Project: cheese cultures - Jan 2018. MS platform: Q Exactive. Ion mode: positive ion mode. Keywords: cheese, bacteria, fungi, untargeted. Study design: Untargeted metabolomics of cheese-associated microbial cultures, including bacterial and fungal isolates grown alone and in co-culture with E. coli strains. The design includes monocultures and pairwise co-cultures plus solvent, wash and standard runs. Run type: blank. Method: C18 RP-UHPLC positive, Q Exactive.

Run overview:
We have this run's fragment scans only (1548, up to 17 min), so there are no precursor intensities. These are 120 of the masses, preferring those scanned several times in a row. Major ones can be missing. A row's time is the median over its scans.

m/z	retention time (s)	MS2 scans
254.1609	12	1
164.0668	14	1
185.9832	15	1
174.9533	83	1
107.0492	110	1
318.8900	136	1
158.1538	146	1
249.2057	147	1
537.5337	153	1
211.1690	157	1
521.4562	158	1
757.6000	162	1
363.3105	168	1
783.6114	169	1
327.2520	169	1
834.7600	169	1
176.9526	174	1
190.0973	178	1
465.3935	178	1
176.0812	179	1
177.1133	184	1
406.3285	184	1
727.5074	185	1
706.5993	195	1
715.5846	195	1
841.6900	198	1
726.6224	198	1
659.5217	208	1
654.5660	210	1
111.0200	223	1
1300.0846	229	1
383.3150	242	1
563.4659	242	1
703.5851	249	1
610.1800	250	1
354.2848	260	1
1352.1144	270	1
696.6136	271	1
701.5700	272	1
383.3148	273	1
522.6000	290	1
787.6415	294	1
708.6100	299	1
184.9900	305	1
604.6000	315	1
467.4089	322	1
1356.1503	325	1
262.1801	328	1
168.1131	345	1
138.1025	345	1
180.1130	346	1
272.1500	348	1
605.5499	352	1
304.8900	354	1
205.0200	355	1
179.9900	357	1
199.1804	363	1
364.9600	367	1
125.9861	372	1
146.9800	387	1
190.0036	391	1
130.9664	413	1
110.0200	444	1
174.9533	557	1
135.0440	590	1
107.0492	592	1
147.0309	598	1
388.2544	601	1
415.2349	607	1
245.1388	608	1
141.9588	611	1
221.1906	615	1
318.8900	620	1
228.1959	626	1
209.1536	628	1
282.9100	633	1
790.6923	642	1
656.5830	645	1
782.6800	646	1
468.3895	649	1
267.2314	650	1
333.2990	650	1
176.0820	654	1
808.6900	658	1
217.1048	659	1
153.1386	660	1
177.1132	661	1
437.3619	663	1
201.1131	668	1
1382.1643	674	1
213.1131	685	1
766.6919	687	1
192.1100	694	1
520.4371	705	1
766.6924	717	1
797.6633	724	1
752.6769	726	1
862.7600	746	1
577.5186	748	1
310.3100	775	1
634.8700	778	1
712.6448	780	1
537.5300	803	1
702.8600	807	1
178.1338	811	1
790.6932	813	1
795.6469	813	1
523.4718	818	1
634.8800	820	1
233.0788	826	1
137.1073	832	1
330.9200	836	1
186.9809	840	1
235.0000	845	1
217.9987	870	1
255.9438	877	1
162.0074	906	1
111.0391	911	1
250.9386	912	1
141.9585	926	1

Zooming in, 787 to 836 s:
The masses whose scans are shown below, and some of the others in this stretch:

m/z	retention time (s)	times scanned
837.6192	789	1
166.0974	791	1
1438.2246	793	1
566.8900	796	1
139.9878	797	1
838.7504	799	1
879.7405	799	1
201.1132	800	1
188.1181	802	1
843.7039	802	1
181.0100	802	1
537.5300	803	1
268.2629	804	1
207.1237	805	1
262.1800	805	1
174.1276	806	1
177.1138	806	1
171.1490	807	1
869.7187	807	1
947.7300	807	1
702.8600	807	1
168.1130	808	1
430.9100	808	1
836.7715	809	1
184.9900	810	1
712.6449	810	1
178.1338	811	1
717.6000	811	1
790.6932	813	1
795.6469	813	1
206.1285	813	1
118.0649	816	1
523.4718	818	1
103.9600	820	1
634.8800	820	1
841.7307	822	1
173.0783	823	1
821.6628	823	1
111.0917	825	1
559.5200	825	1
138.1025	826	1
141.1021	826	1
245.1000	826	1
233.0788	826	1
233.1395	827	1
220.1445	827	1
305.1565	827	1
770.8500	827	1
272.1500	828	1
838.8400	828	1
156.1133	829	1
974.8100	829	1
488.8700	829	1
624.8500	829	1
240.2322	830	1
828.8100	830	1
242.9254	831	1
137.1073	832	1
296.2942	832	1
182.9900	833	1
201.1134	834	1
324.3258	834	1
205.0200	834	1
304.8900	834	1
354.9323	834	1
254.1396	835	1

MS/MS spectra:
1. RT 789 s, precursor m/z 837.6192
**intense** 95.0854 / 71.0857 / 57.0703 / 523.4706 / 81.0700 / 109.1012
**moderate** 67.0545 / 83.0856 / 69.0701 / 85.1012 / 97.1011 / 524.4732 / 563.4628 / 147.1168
Fragments with one fitting formula: 147.1168 C11H15+, 109.1012 C8H13+, 97.1011 C7H13+, 95.0854 C7H11+, 85.1012 C6H13+, 83.0856 C6H11+, 81.0700 C6H9+, 71.0857 C5H11+, 69.0701 C5H9+, 67.0545 C5H7+, 57.0703 C4H9+.

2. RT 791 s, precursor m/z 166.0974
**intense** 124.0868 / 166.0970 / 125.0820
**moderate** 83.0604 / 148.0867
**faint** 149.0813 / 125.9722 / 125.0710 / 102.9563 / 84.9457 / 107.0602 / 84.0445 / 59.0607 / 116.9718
Ion C8H12N3O+, likely [M+H]+ of C8H11N3O; structure open.
Candidates for C8H11N3O [M+H]+, with the chance of each: N-(2,5-dimethylpyrimidin-4-yl)acetamide, CC(=O)Nc1nc(C)ncc1C (in silico): 9%; CC(=O)Nc1cnc(C)nc1C (in silico): 4%; CC(=O)Nc1nc(C)cnc1C (in silico): 4%; something else: 83%
Assigned peaks: 83.0604: C4H7N2+ (C4H5NO lost); 84.0445: C4H6NO+ (C4H6N2 lost); 107.0602: C6H7N2+ (C2H5NO lost); 124.0868: C6H10N3+ (C2H2O lost); 125.0710: C6H9N2O+ (C2H3N lost); 148.0867: C8H10N3+ (H2O lost); 166.0970: C8H12N3O+ (precursor)

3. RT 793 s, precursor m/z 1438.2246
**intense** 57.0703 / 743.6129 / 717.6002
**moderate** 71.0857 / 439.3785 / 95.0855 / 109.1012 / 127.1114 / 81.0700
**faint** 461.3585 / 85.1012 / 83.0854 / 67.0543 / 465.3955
Fragments with one fitting formula: 109.1012 C8H13+, 95.0855 C7H11+, 85.1012 C6H13+, 83.0854 C6H11+, 81.0700 C6H9+, 71.0857 C5H11+, 67.0543 C5H7+, 57.0703 C4H9+.

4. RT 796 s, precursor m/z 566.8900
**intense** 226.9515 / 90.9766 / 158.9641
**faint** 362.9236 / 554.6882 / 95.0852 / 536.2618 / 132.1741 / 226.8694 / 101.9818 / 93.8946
Reads as salt cluster ion.

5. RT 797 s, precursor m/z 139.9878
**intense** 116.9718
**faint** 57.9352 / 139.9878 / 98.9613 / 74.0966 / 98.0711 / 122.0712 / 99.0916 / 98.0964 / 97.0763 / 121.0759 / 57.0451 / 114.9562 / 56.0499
Reads as nickel adduct ion (NiC4H6N2+).

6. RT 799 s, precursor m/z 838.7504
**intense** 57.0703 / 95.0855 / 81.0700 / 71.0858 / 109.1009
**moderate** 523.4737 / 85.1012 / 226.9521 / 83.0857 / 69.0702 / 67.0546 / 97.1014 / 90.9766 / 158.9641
Ion C51H100NO7+, likely [M+NH4]+ of C51H96O7; structure open.
Assigned peaks: 57.0703: C4H9+; 67.0546: C5H7+; 69.0702: C5H9+; 71.0858: C5H11+; 81.0700: C6H9+; 83.0857: C6H11+; 85.1012: C6H13+; 95.0855: C7H11+; 97.1014: C7H13+; 109.1009: C8H13+; 523.4737: C33H63O4+

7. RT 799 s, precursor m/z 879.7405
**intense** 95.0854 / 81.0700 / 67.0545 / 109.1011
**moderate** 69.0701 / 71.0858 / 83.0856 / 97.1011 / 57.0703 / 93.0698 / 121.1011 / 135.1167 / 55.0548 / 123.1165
Ion C55H100NaO6+, likely [M+Na]+ of C55H100O6; structure open. Likely class: Glycerolipids.
Assigned peaks: 55.0548: C4H7+; 57.0703: C4H9+; 67.0545: C5H7+; 69.0701: C5H9+; 71.0858: C5H11+; 81.0700: C6H9+; 83.0856: C6H11+; 93.0698: C7H9+; 95.0854: C7H11+; 97.1011: C7H13+; 109.1011: C8H13+; 121.1011: C9H13+; 123.1165: C9H15+; 135.1167: C10H15+

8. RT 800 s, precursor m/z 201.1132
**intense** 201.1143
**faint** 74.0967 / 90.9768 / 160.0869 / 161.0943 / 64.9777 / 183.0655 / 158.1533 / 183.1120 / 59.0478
Ion formula probably C11H13N4+. This spectrum alone may not be enough to confirm it.

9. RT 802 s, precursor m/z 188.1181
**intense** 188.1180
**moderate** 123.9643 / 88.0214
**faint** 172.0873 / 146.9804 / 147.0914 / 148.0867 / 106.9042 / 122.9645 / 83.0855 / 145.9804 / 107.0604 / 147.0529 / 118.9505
Ion formula probably C11H14N3+. This spectrum alone may not be enough to confirm it.

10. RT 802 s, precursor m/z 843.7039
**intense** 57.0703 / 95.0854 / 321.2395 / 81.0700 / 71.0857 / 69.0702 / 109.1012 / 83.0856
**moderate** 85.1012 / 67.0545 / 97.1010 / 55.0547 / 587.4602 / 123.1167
Appears at about the same time as scan 6, and the two masses fit one molecule, C51H96O7, as [M+NH4]+ there and [M+Na]+ here. So this ion is probably C51H96NaO7+.
Assigned peaks: 55.0547: C4H7+; 57.0703: C4H9+; 67.0545: C5H7+; 69.0702: C5H9+; 71.0857: C5H11+; 81.0700: C6H9+; 83.0856: C6H11+; 85.1012: C6H13+; 95.0854: C7H11+; 97.1010: C7H13+; 109.1012: C8H13+; 123.1167: C9H15+; 321.2395: C18H34NaO3+

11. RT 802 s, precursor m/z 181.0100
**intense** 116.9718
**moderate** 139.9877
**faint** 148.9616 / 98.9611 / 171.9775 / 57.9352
Reads as inorganic or metal-containing ion.

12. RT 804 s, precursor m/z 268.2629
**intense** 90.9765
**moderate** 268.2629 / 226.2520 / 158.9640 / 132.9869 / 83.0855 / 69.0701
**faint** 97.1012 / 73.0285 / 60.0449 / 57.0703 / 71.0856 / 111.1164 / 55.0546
Ion formula probably C17H34NO+. This spectrum alone may not be enough to confirm it. Much of the strong signal is not assigned to this ion.

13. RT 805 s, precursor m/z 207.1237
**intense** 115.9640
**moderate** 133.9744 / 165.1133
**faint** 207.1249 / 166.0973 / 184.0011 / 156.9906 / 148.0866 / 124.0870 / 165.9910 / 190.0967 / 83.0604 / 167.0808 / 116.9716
Ion formula C10H15N4O+; adduct and structure open. This ion alone may not settle the call. Much of the strong signal is not assigned to this ion.

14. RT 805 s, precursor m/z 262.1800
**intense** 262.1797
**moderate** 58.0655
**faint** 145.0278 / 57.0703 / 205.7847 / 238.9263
Ion formula C16H24NO2+; adduct and structure open.
Assigned peaks: 57.0703: C4H9+; 58.0655: C3H8N+; 262.1797: C16H24NO2+ (precursor)

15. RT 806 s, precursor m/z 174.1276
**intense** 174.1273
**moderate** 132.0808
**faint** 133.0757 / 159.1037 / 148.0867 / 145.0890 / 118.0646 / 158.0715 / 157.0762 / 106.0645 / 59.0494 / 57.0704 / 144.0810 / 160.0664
Ion C12H16N+, likely [M+H]+ of C12H15N; structure open.
Candidates for C12H15N [M+H]+, with the chance of each: 2,2,4-Trimethyl-1,2-dihydroquinoline, CC1=CC(C)(C)Nc2ccccc21: 30%; something else: 70%
Assigned peaks: 57.0704: C4H9+ (C8H7N lost); 106.0645: C7H8N+ (C5H8 lost); 118.0646: C8H8N+ (C4H8 lost); 132.0808: C9H10N+ (C3H6 lost); 144.0810: C10H10N+ (C2H6 lost); 145.0890: C10H11N+•; 159.1037: C11H13N+•; 174.1273: C12H16N+ (precursor)

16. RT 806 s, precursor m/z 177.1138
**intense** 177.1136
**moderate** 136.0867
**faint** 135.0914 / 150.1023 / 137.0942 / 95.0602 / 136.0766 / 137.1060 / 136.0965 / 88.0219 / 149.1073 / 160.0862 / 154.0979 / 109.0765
Ion formula C9H13N4+; adduct and structure open.
Assigned peaks: 95.0602: C5H7N2+ (C4H6N2 lost); 109.0765: C6H9N2+ (C3H4N2 lost); 135.0914: C8H11N2+ (CH2N2 lost); 136.0867: C7H10N3+ (C2H3N lost); 137.0942: C7H11N3+•; 150.1023: C8H12N3+ (HCN lost); 160.0862: C9H10N3+ (NH3 lost); 177.1136: C9H13N4+ (precursor)

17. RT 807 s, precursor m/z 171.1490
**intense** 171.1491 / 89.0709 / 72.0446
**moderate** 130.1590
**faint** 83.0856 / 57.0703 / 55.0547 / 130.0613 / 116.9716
Tentatively 3-Cyclohexyl-1,1-dimethylurea, CN(C)C(=O)NC1CCCCC1 or a related isomer (C9H18N2O, [M+H]+).
Candidates for C9H18N2O [M+H]+, with the chance of each: 3-Cyclohexyl-1,1-dimethylurea, CN(C)C(=O)NC1CCCCC1: 27%; something else: 73%
Assigned peaks: 55.0547: C4H7+ (C5H12N2O lost); 57.0703: C4H9+ (C5H10N2O lost); 72.0446: C3H6NO+ (C6H13N lost); 83.0856: C6H11+ (C3H8N2O lost); 89.0709: C3H9N2O+ (C6H10 lost); 171.1491: C9H19N2O+ (precursor)

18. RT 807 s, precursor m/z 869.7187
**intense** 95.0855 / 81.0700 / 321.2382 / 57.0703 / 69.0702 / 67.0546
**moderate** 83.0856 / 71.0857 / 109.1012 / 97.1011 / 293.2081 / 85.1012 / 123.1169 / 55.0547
Ion C53H98NaO7+, likely [M+Na]+ of C53H98O7; structure open. Likely class: Glycerolipids.
Assigned peaks: 55.0547: C4H7+; 57.0703: C4H9+; 67.0546: C5H7+; 69.0702: C5H9+; 71.0857: C5H11+; 81.0700: C6H9+; 83.0856: C6H11+; 85.1012: C6H13+; 95.0855: C7H11+; 97.1011: C7H13+; 109.1012: C8H13+; 123.1169: C9H15+; 293.2081: C16H30NaO3+; 321.2382: C18H34NaO3+

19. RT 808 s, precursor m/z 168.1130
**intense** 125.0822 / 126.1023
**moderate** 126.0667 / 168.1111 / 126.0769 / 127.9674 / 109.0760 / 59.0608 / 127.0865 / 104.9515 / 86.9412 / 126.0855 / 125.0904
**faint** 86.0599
Ion formula C8H14N3O+; adduct and structure open. This ion alone may not settle the call.

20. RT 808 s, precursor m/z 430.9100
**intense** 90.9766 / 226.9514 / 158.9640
Reads as salt cluster ion.

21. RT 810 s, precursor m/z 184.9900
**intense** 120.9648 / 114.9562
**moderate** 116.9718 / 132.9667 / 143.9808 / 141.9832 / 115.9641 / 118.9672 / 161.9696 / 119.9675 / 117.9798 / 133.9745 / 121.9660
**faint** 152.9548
Reads as inorganic or metal-containing ion.

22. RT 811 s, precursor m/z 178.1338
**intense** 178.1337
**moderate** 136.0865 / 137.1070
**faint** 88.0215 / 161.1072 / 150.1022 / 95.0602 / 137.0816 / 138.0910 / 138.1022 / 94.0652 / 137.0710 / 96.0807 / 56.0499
Ion formula probably C10H16N3+.
Assigned peaks: 56.0499: C3H6N+ (C7H10N2 lost); 94.0652: C6H8N+ (C4H8N2 lost); 95.0602: C5H7N2+ (C5H9N lost); 96.0807: C6H10N+ (C4H6N2 lost); 136.0865: C7H10N3+ (C3H6 lost); 137.1070: C8H13N2+ (C2H3N lost); 138.1022: C7H12N3+ (C3H4 lost); 150.1022: C8H12N3+ (C2H4 lost); 161.1072: C10H13N2+ (NH3 lost); 178.1337: C10H16N3+ (precursor)

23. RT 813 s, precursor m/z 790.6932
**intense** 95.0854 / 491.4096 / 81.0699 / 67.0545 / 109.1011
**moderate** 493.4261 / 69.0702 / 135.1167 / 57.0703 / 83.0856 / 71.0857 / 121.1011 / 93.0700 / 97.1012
triacylglycerol; TG 46:3; C49H88O6; [M+NH4]+. Sum composition; the individual chains are not resolved.
Assigned peaks: 57.0703: C4H9+; 67.0545: C5H7+; 69.0702: C5H9+; 71.0857: C5H11+; 81.0699: C6H9+; 83.0856: C6H11+; 93.0700: C7H9+; 95.0854: C7H11+; 97.1012: C7H13+; 109.1011: C8H13+; 121.1011: C9H13+; 135.1167: C10H15+; 491.4096: C31H55O4+; 493.4261: C31H57O4+

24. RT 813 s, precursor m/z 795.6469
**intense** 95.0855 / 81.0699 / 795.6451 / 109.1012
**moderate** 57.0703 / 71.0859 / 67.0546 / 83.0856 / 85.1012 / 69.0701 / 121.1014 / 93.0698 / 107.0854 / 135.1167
Appears at about the same time as scan 23, and the two masses fit one molecule, C49H88O6, as [M+NH4]+ there and [M+Na]+ here. The ion is then C49H88NaO6+.
Assigned peaks: 57.0703: C4H9+; 67.0546: C5H7+; 69.0701: C5H9+; 71.0859: C5H11+; 81.0699: C6H9+; 83.0856: C6H11+; 85.1012: C6H13+; 93.0698: C7H9+; 95.0855: C7H11+; 107.0854: C8H11+; 109.1012: C8H13+; 121.1014: C9H13+; 135.1167: C10H15+; 795.6451: C49H88NaO6+ (precursor)

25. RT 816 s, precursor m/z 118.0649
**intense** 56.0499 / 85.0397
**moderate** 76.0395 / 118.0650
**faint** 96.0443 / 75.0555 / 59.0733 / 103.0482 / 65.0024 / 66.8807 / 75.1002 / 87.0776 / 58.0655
Ion formula probably C8H8N+.

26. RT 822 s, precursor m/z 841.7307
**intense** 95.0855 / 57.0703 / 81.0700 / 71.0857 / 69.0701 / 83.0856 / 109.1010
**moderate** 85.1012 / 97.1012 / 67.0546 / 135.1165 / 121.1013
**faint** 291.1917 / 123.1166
Ion formula probably C52H98NaO6+.
Assigned peaks: 57.0703: C4H9+; 67.0546: C5H7+; 69.0701: C5H9+; 71.0857: C5H11+; 81.0700: C6H9+; 83.0856: C6H11+; 85.1012: C6H13+; 95.0855: C7H11+; 97.1012: C7H13+; 109.1010: C8H13+; 121.1013: C9H13+; 123.1166: C9H15+; 135.1165: C10H15+; 291.1917: C16H28NaO3+

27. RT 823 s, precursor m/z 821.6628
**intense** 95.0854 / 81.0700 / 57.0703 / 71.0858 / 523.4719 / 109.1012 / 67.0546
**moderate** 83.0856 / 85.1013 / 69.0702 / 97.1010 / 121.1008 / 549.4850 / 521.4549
Ion formula probably C51H90NaO6+.
Assigned peaks: 57.0703: C4H9+; 67.0546: C5H7+; 69.0702: C5H9+; 71.0858: C5H11+; 81.0700: C6H9+; 83.0856: C6H11+; 85.1013: C6H13+; 95.0854: C7H11+; 97.1010: C7H13+; 109.1012: C8H13+; 121.1008: C9H13+

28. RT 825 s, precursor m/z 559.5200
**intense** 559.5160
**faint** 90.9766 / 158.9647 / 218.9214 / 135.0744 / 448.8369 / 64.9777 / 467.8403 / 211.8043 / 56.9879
Reads as inorganic or metal-containing ion.

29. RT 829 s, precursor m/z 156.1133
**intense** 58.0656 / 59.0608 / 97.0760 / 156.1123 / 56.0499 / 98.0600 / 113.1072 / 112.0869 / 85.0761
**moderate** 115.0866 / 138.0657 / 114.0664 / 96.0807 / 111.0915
Ion formula probably C7H14N3O+.
Assigned peaks: 56.0499: C3H6N+ (C4H8N2O lost); 58.0656: C3H8N+ (C4H6N2O lost); 59.0608: C2H7N2+ (C5H7NO lost); 85.0761: C4H9N2+ (C3H5NO lost); 96.0807: C6H10N+ (CH4N2O lost); 97.0760: C5H9N2+ (C2H5NO lost); 98.0600: C5H8NO+ (C2H6N2 lost); 111.0915: C6H11N2+ (CH3NO lost); 112.0869: C5H10N3+ (C2H4O lost); 113.1072: C6H13N2+ (HNCO lost); 114.0664: C4H8N3O+ (C3H6 lost); 115.0866: C5H11N2O+ (C2H3N lost); 156.1123: C7H14N3O+ (precursor)

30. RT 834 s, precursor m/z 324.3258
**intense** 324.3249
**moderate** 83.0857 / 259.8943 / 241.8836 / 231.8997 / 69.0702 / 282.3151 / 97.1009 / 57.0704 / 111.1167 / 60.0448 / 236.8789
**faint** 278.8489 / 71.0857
Ion formula C21H42NO+; adduct and structure open. This scan alone may not settle the call.
Assigned peaks: 57.0704: C4H9+; 60.0448: C2H6NO+; 69.0702: C5H9+; 71.0857: C5H11+; 83.0857: C6H11+; 97.1009: C7H13+; 111.1167: C8H15+; 282.3151: C19H40N+ (C2H2O lost); 324.3249: C21H42NO+ (precursor)

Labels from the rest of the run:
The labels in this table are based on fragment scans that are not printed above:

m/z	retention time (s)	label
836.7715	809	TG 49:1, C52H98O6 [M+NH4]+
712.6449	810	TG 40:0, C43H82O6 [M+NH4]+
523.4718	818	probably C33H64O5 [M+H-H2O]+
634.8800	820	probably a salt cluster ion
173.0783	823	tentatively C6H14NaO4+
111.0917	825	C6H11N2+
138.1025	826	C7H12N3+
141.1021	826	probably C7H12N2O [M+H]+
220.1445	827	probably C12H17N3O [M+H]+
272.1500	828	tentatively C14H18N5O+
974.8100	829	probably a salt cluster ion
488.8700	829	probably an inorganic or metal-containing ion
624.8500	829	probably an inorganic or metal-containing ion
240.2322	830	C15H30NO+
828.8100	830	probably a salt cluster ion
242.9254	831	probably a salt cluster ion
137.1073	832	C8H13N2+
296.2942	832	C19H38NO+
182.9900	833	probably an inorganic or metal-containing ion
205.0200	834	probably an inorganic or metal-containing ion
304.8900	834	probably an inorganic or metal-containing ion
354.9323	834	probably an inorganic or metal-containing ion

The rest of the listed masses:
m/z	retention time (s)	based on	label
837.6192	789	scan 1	unknown
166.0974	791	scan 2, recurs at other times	probably C8H11N3O [M+H]+ (perhaps background, or a peak's tail)
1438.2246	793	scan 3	unknown
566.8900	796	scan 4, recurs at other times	probably a salt cluster ion (perhaps background, or a peak's tail)
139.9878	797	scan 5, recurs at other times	probably a nickel adduct ion (perhaps background, or a peak's tail)
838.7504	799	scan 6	probably C51H96O7 [M+NH4]+
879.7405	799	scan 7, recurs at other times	probably C55H100O6 [M+Na]+ (perhaps background, or a peak's tail)
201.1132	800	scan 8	tentatively C11H13N4+
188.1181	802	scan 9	tentatively C11H14N3+
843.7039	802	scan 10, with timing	probably [M+Na]+ of the molecule that gives 838.7504 (C51H96O7)
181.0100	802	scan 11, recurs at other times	probably an inorganic or metal-containing ion (perhaps background, or a peak's tail)
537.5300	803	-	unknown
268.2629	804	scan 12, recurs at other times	tentatively C17H34NO+ (the spectrum may be mixed) (perhaps background, or a peak's tail)
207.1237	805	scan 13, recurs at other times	probably C10H15N4O+ (the spectrum may be mixed) (perhaps background, or a peak's tail)
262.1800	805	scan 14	C16H24NO2+
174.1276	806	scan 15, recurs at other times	probably C12H15N [M+H]+ (perhaps background, or a peak's tail)
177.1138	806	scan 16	C9H13N4+
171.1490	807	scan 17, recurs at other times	tentatively 3-Cyclohexyl-1,1-dimethylurea or an isomer, C9H18N2O [M+H]+ (perhaps background, or a peak's tail)
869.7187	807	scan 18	probably C53H98O7 [M+Na]+
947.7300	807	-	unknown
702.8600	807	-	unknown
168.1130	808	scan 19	probably C8H14N3O+
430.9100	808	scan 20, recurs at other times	probably a salt cluster ion (perhaps background, or a peak's tail)
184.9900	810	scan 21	probably an inorganic or metal-containing ion
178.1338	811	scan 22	tentatively C10H16N3+
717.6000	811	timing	probably [M+Na]+ of the molecule that gives 712.6449 (TG 40:0)
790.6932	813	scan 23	TG 46:3, C49H88O6 [M+NH4]+
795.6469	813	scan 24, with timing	probably [M+Na]+ of the molecule that gives 790.6932 (TG 46:3)
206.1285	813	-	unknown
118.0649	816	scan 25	tentatively C8H8N+
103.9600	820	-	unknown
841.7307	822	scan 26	tentatively C52H98NaO6+
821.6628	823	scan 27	tentatively C51H90NaO6+
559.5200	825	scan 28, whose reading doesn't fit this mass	unknown
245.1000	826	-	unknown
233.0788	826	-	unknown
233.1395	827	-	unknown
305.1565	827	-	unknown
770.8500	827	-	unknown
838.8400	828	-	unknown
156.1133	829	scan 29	tentatively C7H14N3O+
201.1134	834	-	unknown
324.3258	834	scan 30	probably C21H42NO+
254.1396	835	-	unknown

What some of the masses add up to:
- At 799 s, 2 masses probably come from one molecule, C51H96O7: 838.7504 [M+NH4]+ and 843.7039 [M+Na]+.
- At 810 s, 2 masses probably come from one molecule, TG 40:0 (C43H82O6): 712.6449 [M+NH4]+ and 717.6000 [M+Na]+.
- At 813 s, 2 masses probably come from one molecule, TG 46:3 (C49H88O6): 790.6932 [M+NH4]+ and 795.6469 [M+Na]+.